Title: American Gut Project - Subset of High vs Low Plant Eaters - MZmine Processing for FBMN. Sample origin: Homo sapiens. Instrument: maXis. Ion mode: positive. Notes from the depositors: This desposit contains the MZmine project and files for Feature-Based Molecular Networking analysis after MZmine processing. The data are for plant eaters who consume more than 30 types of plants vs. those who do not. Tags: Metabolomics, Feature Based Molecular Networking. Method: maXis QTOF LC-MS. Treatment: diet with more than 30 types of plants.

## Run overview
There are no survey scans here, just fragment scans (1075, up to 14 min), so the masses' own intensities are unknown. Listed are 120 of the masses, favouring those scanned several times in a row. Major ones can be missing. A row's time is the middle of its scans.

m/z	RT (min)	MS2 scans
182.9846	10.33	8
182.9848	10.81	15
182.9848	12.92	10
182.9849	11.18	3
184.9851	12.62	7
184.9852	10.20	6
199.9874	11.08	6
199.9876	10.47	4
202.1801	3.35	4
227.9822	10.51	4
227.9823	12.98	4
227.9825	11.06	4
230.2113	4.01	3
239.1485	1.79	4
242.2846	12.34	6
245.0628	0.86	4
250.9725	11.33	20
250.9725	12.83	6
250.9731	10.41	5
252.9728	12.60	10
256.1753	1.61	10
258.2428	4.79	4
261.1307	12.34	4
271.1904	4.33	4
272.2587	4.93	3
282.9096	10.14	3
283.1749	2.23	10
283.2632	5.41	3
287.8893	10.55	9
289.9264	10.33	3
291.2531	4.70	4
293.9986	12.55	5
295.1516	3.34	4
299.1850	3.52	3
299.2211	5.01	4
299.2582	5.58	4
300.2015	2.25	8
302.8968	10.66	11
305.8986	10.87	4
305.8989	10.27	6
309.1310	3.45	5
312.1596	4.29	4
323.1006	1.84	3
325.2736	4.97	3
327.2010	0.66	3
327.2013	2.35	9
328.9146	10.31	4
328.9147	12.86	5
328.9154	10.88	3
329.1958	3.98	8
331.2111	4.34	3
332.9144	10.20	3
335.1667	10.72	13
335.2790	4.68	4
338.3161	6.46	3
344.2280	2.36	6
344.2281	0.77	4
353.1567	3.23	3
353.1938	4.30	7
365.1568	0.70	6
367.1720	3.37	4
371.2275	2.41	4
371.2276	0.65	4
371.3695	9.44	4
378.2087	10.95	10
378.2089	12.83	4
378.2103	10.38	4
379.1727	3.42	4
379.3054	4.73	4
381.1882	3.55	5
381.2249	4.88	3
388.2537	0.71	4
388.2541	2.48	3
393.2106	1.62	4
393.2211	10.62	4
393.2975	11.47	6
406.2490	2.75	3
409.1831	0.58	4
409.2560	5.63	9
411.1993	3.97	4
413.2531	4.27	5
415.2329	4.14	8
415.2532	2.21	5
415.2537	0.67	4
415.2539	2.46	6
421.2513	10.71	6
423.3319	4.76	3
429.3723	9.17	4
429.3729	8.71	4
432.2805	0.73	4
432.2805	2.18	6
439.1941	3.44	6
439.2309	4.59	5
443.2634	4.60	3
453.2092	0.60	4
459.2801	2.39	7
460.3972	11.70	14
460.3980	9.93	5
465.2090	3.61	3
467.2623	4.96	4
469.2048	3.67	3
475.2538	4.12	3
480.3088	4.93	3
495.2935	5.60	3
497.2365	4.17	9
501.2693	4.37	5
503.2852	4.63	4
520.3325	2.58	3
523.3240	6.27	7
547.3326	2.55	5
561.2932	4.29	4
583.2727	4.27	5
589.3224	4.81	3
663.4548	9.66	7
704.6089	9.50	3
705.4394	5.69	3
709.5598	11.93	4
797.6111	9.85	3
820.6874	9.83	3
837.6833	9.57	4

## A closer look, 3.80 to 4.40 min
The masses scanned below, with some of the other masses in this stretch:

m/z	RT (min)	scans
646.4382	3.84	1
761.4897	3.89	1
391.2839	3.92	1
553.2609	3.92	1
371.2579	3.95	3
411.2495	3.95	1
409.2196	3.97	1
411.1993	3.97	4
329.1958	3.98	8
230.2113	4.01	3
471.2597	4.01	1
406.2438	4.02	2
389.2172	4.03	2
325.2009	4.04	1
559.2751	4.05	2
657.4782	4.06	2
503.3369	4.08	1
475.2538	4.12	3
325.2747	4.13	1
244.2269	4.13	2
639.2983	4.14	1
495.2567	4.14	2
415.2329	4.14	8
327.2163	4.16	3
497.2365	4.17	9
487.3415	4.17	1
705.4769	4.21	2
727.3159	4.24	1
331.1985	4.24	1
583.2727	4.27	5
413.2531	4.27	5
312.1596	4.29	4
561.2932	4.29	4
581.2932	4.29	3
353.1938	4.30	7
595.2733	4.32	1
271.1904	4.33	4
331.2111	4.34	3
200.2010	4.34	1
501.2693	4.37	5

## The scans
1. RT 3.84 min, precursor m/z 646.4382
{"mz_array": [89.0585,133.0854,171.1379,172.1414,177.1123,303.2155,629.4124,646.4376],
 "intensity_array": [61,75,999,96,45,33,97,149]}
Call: [M+NH4]+ of C30H60O13, probably CCCCCCCC(=O)OCCOCCOCCOCCOCCOCCOCCOCCOCCOCCOCCO. Confidence 0.73. Class: Fatty Acyls.
Chance of each structure for C30H60O13 [M+NH4]+:
  CCCCCCCC(=O)OCCOCCOCCOCCOCCOCCOCCOCCOCCOCCOCCO (73%)
  CCCCC(CC)C(=O)OCCOCCOCCOCCOCCOCCOCCOCCOCCOCCOCCO (7%)
  something else (20%)
Peak assignments:
  m/z 646.4376 C30H64NO13+ (precursor)
  m/z 171.1379 C10H19O2+
  m/z 133.0854 C6H13O3+
  m/z 89.0585 C4H9O2+

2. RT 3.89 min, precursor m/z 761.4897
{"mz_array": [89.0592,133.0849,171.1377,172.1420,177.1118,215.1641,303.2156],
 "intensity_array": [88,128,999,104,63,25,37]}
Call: [M+H]+ of C36H72O16; best candidate, uncertain: CCCCCCCC(=O)OCCOCCOCCOCCOCCOCCOCCOCCOCCOCCOCCOCCOCCOCCO. Confidence 0.70. Class: Fatty Acyls.
Chance of each structure for C36H72O16 [M+H]+:
  CCCCCCCC(=O)OCCOCCOCCOCCOCCOCCOCCOCCOCCOCCOCCOCCOCCOCCO (70%)
  CCCCC(CC)C(=O)OCCOCCOCCOCCOCCOCCOCCOCCOCCOCCOCCOCCOCCOCCO (6%)
  something else (24%)
Peak assignments:
  m/z 177.1118 C8H17O4+
  m/z 171.1377 C10H19O2+
  m/z 133.0849 C6H13O3+
  m/z 89.0592 C4H9O2+

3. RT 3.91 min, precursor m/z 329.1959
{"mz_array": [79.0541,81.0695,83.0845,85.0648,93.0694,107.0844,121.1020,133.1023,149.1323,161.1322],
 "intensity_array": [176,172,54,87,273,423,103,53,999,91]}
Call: Ion C17H29O6+, likely [M+H]+ of C17H28O6; structure open. Confidence 0.85. Class: Carboxylic acids and derivatives.
Peak assignments:
  m/z 161.1322 C12H17+
  m/z 149.1323 C11H17+
  m/z 107.0844 C8H11+
  m/z 93.0694 C7H9+
  m/z 85.0648 C5H9O+
  m/z 83.0845 C6H11+
  m/z 81.0695 C6H9+
  m/z 79.0541 C6H7+

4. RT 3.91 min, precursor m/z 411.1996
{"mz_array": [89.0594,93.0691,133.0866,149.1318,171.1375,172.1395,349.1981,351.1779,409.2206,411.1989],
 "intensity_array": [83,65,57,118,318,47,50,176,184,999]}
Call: Ion C19H32NaO8+, likely [M+Na]+ of C19H32O8; structure open. Confidence 0.92. Class: Carboxylic acids and derivatives. A better scan would help confirm this.
Peak assignments:
  m/z 411.1989 C19H32NaO8+ (precursor)
  m/z 349.1981 C18H30NaO5+ (loss of CH2O3)
  m/z 171.1375 C10H19O2+
  m/z 149.1318 C11H17+
  m/z 93.0691 C7H9+
  m/z 89.0594 C4H9O2+

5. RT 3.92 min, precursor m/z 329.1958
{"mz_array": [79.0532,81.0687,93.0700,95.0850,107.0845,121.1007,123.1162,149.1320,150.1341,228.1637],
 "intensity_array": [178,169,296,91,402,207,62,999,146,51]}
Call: Ion C17H29O6+, likely [M+H]+ of C17H28O6; structure open. Confidence 0.86. Class: Carboxylic acids and derivatives.
Peak assignments:
  m/z 149.1320 C11H17+
  m/z 123.1162 C9H15+
  m/z 121.1007 C9H13+
  m/z 107.0845 C8H11+
  m/z 95.0850 C7H11+
  m/z 93.0700 C7H9+
  m/z 81.0687 C6H9+
  m/z 79.0532 C6H7+

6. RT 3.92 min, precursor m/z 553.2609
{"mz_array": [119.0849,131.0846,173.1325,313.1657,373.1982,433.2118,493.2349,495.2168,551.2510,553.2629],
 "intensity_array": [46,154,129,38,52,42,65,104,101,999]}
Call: Small ions: 173.1325 C13H17+, 131.0846 C10H11+, 119.0849 C9H11+. Formula: undetermined. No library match.

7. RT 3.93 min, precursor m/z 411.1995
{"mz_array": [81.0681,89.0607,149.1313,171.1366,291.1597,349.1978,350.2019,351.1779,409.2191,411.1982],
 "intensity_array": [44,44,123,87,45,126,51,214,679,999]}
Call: Ion C19H32NaO8+, likely [M+Na]+ of C19H32O8; structure open.

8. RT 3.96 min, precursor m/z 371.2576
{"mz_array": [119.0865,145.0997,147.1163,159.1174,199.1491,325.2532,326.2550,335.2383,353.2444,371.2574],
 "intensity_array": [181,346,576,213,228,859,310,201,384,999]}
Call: The ion is C24H35O3+. A better scan would help confirm this.

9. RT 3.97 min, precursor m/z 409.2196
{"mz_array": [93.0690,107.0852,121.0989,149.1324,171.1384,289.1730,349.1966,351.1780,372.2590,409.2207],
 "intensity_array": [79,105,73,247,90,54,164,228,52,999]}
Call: Precursor loses C2H4O2 to 349.1966. Small ions: 149.1324 C11H17+, 107.0852 C8H11+, 93.0690 C7H9+. Formula candidates: C20H34NaO7+ 0.10. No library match.

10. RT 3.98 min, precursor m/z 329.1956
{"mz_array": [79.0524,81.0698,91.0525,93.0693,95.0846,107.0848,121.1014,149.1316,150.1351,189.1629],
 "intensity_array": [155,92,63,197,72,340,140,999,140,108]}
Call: Ion C17H29O6+, likely [M+H]+ of C17H28O6; structure open. Confidence 0.88. Class: Carboxylic acids and derivatives.
Peak assignments:
  m/z 189.1629 C14H21+
  m/z 149.1316 C11H17+
  m/z 121.1014 C9H13+
  m/z 107.0848 C8H11+
  m/z 95.0846 C7H11+
  m/z 93.0693 C7H9+
  m/z 81.0698 C6H9+

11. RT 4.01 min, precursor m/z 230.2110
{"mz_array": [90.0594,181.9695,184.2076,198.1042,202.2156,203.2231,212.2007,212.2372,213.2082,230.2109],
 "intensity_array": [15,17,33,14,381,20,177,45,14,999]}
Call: Ion C13H28NO2+, likely [M+H]+ of C13H27NO2; structure open. A better scan would help confirm this. Confidence 0.82.
Peak assignments:
  m/z 230.2109 C13H28NO2+ (precursor)
  m/z 212.2007 C13H26NO+ (loss of H2O)
  m/z 202.2156 C12H28NO+ (loss of CO)

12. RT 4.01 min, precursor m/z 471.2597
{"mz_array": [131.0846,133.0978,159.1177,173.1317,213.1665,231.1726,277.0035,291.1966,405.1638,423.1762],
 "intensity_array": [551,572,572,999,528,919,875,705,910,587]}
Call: Ion formula probably C24H39O9+. Some main peaks are unassigned, so the spectrum may be mixed.

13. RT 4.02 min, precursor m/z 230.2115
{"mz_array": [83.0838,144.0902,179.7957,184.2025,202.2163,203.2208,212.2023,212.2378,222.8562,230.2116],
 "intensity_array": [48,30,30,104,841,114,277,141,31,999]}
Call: Ion C13H28NO2+, likely [M+H]+ of C13H27NO2; structure open. A better scan would help confirm this. Confidence 0.82.
Peak assignments:
  m/z 230.2116 C13H28NO2+ (precursor)
  m/z 202.2163 C12H28NO+ (loss of CO)

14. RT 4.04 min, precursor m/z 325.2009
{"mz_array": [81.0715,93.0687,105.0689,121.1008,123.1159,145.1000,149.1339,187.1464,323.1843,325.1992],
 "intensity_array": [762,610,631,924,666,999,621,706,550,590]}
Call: Ion formula probably C18H29O5+.

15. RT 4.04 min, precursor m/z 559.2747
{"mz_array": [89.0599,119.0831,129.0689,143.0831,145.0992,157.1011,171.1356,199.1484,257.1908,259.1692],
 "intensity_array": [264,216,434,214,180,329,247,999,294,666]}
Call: Small ions: 157.1011 C12H13+, 129.0689 C10H9+, 89.0599 C4H9O2+. Often a marker: 89.0599 (polyethylene glycol unit); isomers are possible. Formula: undetermined. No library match.

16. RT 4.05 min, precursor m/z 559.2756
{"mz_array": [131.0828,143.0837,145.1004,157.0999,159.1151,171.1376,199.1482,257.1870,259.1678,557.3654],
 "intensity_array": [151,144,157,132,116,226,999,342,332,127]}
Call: Ion formula probably C27H43O12+. Confidence 0.58.
Peak assignments:
  m/z 259.1678 C17H23O2+
  m/z 257.1870 C18H25O+
  m/z 199.1482 C15H19+
  m/z 171.1376 C10H19O2+
  m/z 159.1151 C12H15+
  m/z 157.0999 C12H13+
  m/z 145.1004 C11H13+

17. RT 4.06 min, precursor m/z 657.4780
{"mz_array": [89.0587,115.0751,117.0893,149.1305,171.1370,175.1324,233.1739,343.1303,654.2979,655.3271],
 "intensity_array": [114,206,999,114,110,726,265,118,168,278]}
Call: The ion is C33H69O12+.

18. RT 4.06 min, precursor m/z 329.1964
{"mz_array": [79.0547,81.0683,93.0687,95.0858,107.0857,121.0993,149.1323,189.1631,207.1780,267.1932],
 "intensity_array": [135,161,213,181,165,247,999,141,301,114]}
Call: Ion formula probably C17H29O6+. Confidence 0.61.
Chance of each structure for C17H28O6 [M+H]+:
  2-(1-adamantylmethoxy)-6-(hydroxymethyl)oxane-3,4,5-triol, OCC1OC(OCC23CC4CC(CC(C4)C2)C3)C(O)C(O)C1O (19%)
  C=C(C)C1CC=C(C)C(COC2OC(CO)C(O)C(O)C2O)C1 (7%)
  CC1C=C2CC(C)CC(OC3OC(CO)C(O)C(O)C3O)(C2)C1 (4%)
  something else (70%)
Peak assignments:
  m/z 267.1932 C16H27O3+ (loss of CH2O3)
  m/z 189.1631 C14H21+
  m/z 149.1323 C11H17+
  m/z 107.0857 C8H11+
  m/z 95.0858 C7H11+
  m/z 93.0687 C7H9+
  m/z 79.0547 C6H7+

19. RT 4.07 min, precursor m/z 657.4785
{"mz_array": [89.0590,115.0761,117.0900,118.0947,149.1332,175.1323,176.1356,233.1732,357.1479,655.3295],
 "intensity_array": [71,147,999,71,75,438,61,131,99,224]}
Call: [M+H]+ of C33H68O12, probably PPG (11), CC(O)COC(C)COC(C)COC(C)COC(C)COC(C)COC(C)COC(C)COC(C)COC(C)COC(C)CO. Confidence 0.76. Class: Organooxygen compounds.
Chance of each structure for C33H68O12 [M+H]+:
  PPG (11), CC(O)COC(C)COC(C)COC(C)COC(C)COC(C)COC(C)COC(C)COC(C)COC(C)COC(C)CO (76%)
  something else (24%)
Peak assignments:
  m/z 233.1732 C12H25O4+
  m/z 175.1323 C9H19O3+
  m/z 117.0900 C6H13O2+
  m/z 89.0590 C4H9O2+

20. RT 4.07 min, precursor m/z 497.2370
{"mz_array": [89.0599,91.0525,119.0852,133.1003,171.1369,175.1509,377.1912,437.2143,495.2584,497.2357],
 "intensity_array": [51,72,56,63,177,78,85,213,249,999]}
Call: Ion formula probably C23H38NaO10+. This ion alone may not settle the call. Confidence 0.54.
Peak assignments:
  m/z 497.2357 C23H38NaO10+ (precursor)
  m/z 377.1912 C19H30NaO6+
  m/z 171.1369 C10H19O2+
  m/z 133.1003 C10H13+
  m/z 119.0852 C9H11+
  m/z 89.0599 C4H9O2+

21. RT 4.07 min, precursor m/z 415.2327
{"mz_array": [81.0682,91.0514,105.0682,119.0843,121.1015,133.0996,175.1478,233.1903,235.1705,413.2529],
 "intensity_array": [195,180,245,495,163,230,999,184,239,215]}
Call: Ion formula probably C21H35O8+. A better scan would help confirm this. Confidence 0.77.
Peak assignments:
  m/z 175.1478 C13H19+
  m/z 133.0996 C10H13+
  m/z 121.1015 C9H13+
  m/z 119.0843 C9H11+

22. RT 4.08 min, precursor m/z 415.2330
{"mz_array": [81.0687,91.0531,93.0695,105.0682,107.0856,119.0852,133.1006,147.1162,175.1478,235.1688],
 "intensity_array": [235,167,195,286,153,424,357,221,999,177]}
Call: Ion C21H35O8+, likely [M+H]+ of C21H34O8; structure open. Confidence 0.86.
Chance of each structure for C21H34O8 [M+H]+:
  CC(=O)OC(C)C=CC1=C(C)CC(OC2OC(CO)C(O)C(O)C2O)CC1(C)C (in silico) (11%)
  something else (89%)
Peak assignments:
  m/z 235.1688 C15H23O2+
  m/z 175.1478 C13H19+
  m/z 147.1162 C11H15+
  m/z 133.1006 C10H13+
  m/z 119.0852 C9H11+
  m/z 107.0856 C8H11+
  m/z 93.0695 C7H9+
  m/z 91.0531 C7H7+
  m/z 81.0687 C6H9+

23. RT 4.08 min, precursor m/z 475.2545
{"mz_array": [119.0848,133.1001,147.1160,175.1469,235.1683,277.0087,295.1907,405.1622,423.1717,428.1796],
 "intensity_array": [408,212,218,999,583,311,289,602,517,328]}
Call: Ion formula probably C23H39O10+. This ion alone may not settle the call. Confidence 0.68.
Peak assignments:
  m/z 235.1683 C15H23O2+
  m/z 175.1469 C13H19+
  m/z 147.1160 C11H15+
  m/z 133.1001 C10H13+
  m/z 119.0848 C9H11+

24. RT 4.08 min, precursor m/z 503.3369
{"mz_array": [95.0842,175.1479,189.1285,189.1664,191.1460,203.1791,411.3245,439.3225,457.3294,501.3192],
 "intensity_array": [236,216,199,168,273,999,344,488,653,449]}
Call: [M+H]+ of C30H46O6; best candidate, uncertain: Medicagenic acid, CC1(C)CCC2(C(=O)O)CCC3(C)C(=CCC4C5(C)CC(O)C(O)C(C)(C(=O)O)C5CCC43C)C2C1. Confidence 0.57.
Chance of each structure for C30H46O6 [M+H]+:
  Medicagenic acid, CC1(C)CCC2(C(=O)O)CCC3(C)C(=CCC4C5(C)CC(O)C(O)C(C)(C(=O)O)C5CCC43C)C2C1 (57%)
  something else (43%)
Peak assignments:
  m/z 457.3294 C29H45O4+ (loss of CH2O2)
  m/z 411.3245 C28H43O2+ (loss of C2H4O4)
  m/z 203.1791 C15H23+
  m/z 175.1479 C13H19+
  m/z 95.0842 C7H11+

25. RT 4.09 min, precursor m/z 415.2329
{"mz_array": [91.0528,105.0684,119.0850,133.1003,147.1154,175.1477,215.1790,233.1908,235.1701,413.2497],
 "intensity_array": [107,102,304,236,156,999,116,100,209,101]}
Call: Ion C21H35O8+, likely [M+H]+ of C21H34O8; structure open. Confidence 0.87.
Chance of each structure for C21H34O8 [M+H]+:
  CC(=O)OC(C)C=CC1=C(C)CC(OC2OC(CO)C(O)C(O)C2O)CC1(C)C (in silico) (11%)
  something else (89%)
Peak assignments:
  m/z 215.1790 C16H23+
  m/z 175.1477 C13H19+
  m/z 147.1154 C11H15+
  m/z 133.1003 C10H13+
  m/z 119.0850 C9H11+
  m/z 105.0684 C8H9+
  m/z 91.0528 C7H7+

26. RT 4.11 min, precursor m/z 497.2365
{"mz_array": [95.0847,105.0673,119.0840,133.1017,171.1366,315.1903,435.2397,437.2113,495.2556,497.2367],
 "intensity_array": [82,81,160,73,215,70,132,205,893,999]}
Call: Precursor loses C2H4O2 to 437.2113. Small ions: 119.0840 C9H11+, 95.0847 C7H11+. Formula: undetermined. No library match.

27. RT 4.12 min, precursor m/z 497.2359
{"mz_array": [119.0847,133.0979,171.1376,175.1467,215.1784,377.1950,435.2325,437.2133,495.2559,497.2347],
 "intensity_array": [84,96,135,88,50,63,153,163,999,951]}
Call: Ion formula probably C23H38NaO10+.

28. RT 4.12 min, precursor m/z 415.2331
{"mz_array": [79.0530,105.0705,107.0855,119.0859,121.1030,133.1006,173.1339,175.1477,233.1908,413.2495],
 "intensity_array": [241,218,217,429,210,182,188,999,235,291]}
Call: Ion formula probably C21H35O8+. A better scan would help confirm this.

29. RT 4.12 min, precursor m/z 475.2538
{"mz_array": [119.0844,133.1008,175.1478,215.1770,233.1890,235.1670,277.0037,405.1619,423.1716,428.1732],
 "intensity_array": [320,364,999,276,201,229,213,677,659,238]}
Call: Ion formula probably C23H39O10+. This ion alone may not settle the call.

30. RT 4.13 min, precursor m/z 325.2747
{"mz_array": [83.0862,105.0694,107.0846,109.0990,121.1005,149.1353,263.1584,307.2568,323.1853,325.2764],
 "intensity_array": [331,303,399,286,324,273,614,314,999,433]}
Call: Ion formula probably C20H37O3+. Some main peaks are unassigned, so the spectrum may be mixed.

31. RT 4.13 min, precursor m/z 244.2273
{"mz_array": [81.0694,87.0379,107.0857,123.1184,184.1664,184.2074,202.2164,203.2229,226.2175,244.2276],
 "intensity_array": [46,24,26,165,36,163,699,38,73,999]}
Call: Precursor loses C2H2O to 202.2164. Formula candidates: C14H30NO2+ 0.80. Top candidate: [M+H]+ of C14H29NO2. Assuming C14H30NO2+: fragment formulas: 202.2164 C12H28NO+, 81.0694 C6H9+. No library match.

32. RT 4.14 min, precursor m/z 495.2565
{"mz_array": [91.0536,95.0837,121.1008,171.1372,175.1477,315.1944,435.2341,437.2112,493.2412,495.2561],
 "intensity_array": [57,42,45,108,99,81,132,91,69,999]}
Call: Ion formula probably C24H40NaO9+. A better scan would help confirm this.

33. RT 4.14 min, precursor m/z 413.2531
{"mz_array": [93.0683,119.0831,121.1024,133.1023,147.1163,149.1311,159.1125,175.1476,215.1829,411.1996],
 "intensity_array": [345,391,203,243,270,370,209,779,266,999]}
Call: Ion formula probably C22H37O7+. A better scan would help confirm this.

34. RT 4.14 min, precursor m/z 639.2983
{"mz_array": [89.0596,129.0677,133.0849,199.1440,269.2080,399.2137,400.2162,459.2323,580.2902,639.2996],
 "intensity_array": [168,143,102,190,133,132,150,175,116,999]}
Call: Precursor loses C6H12O6 to 459.2323. Small ions: 89.0596 C4H9O2+. Often a marker: 89.0596 (polyethylene glycol unit); isomers are possible. Formula: undetermined. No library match.

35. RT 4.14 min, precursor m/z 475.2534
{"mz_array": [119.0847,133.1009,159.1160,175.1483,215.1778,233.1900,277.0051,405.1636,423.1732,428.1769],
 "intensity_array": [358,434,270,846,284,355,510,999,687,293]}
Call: Ion formula probably C23H39O10+. This ion alone may not settle the call.

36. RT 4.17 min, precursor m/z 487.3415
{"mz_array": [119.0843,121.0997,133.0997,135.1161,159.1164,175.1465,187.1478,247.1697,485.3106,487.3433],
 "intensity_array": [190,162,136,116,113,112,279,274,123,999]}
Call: Small ions: 159.1164 C12H15+, 135.1161 C10H15+, 133.0997 C10H13+, 121.0997 C9H13+, 119.0843 C9H11+. Formula: undetermined. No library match.

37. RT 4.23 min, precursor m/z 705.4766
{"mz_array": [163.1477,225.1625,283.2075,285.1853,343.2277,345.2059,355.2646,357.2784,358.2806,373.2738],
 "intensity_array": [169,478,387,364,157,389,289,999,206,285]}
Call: Small ions: 163.1477 C12H19+. Formula: undetermined. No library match.

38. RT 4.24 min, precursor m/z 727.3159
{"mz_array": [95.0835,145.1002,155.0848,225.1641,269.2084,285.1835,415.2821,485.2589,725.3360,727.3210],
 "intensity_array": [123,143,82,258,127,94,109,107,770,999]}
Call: Small ions: 155.0848 C12H11+, 145.1002 C11H13+. Formula: undetermined. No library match.

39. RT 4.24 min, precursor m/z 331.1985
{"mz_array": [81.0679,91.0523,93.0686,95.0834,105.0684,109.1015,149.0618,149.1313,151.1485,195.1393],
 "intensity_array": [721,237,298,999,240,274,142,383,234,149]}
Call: Ion formula probably C17H28N2NaO3+. Confidence 0.61.
Peak assignments:
  m/z 149.1313 C11H17+
  m/z 109.1015 C8H13+
  m/z 105.0684 C8H9+
  m/z 93.0686 C7H9+

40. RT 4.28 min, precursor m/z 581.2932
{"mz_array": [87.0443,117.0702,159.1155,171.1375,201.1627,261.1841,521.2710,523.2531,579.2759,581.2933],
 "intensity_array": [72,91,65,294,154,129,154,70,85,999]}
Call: Ion formula probably C28H46NaO11+. A better scan would help confirm this. Confidence 0.81.
Peak assignments:
  m/z 581.2933 C28H46NaO11+ (precursor)
  m/z 261.1841 C17H25O2+
  m/z 201.1627 C15H21+
  m/z 171.1375 C10H19O2+
  m/z 159.1155 C12H15+
  m/z 117.0702 C9H9+
  m/z 87.0443 C4H7O2+

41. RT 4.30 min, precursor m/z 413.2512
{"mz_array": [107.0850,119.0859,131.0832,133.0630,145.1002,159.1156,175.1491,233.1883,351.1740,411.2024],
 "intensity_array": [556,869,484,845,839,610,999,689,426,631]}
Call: The ion is C22H37O7+. A better scan would help confirm this.

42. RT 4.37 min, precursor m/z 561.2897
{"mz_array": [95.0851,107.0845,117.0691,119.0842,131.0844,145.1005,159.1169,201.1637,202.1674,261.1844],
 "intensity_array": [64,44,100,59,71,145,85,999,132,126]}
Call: Small ions: 145.1005 C11H13+, 131.0844 C10H11+, 119.0842 C9H11+, 117.0691 C9H9+, 95.0851 C7H11+. Formula: undetermined. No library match.

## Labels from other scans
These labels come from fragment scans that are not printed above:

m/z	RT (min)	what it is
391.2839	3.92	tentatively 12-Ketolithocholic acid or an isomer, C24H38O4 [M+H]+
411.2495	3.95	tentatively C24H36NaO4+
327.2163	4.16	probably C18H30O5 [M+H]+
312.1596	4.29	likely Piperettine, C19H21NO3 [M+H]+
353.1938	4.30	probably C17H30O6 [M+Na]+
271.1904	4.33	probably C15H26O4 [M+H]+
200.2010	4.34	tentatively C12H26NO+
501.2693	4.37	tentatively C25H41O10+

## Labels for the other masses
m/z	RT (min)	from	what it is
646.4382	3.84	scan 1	likely CCCCCCCC(=O)OCCOCCOCCOCCOCCOCCOCCOCCOCCOCCOCCO, C30H60O13 [M+NH4]+, usually a lab contaminant
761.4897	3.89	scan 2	tentatively CCCCCCCC(=O)OCCOCCOCCOCCOCCOCCOCCOCCOCCOCCOCCOCCOCCOCCO, C36H72O16 [M+H]+, usually a lab contaminant
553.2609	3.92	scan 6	unknown
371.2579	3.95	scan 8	probably C24H35O3+
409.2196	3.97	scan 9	unknown
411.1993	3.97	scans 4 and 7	probably C19H32O8 [M+Na]+
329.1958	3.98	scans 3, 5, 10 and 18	probably C17H28O6 [M+H]+
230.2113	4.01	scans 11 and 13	probably C13H27NO2 [M+H]+
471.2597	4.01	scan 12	tentatively C24H39O9+ (the spectrum may be mixed)
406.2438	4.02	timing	probably [M+NH4]+ of the molecule that gives 411.1993 (C19H32O8)
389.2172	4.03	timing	probably [M+H]+ of the molecule that gives 411.1993 (C19H32O8)
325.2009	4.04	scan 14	tentatively C18H29O5+
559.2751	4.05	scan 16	tentatively C27H43O12+
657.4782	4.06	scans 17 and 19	likely PPG (11), C33H68O12 [M+H]+, usually a lab contaminant
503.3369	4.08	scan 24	tentatively Medicagenic acid, C30H46O6 [M+H]+
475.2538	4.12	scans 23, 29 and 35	tentatively C23H39O10+
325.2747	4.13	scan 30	tentatively C20H37O3+ (the spectrum may be mixed)
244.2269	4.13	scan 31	unknown
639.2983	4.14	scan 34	unknown
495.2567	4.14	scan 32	tentatively C24H40NaO9+
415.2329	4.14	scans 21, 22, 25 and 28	probably C21H34O8 [M+H]+
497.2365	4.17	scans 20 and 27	tentatively C23H38NaO10+
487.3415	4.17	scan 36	unknown
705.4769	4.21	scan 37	unknown
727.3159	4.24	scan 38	unknown
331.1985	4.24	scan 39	tentatively C17H28N2NaO3+
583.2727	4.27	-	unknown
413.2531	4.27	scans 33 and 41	tentatively C22H37O7+
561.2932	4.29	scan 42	unknown
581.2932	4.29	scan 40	tentatively C28H46NaO11+
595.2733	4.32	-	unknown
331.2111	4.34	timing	probably [M+H]+ of the molecule that gives 353.1938 (C17H30O6)

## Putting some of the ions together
- At 3.97 min, 3 masses probably come from one molecule, C19H32O8: 411.1993 [M+Na]+, 389.2172 [M+H]+ and 406.2438 [M+NH4]+.
- At 4.30 min, 2 masses probably come from one molecule, C17H30O6: 353.1938 [M+Na]+ and 331.2111 [M+H]+.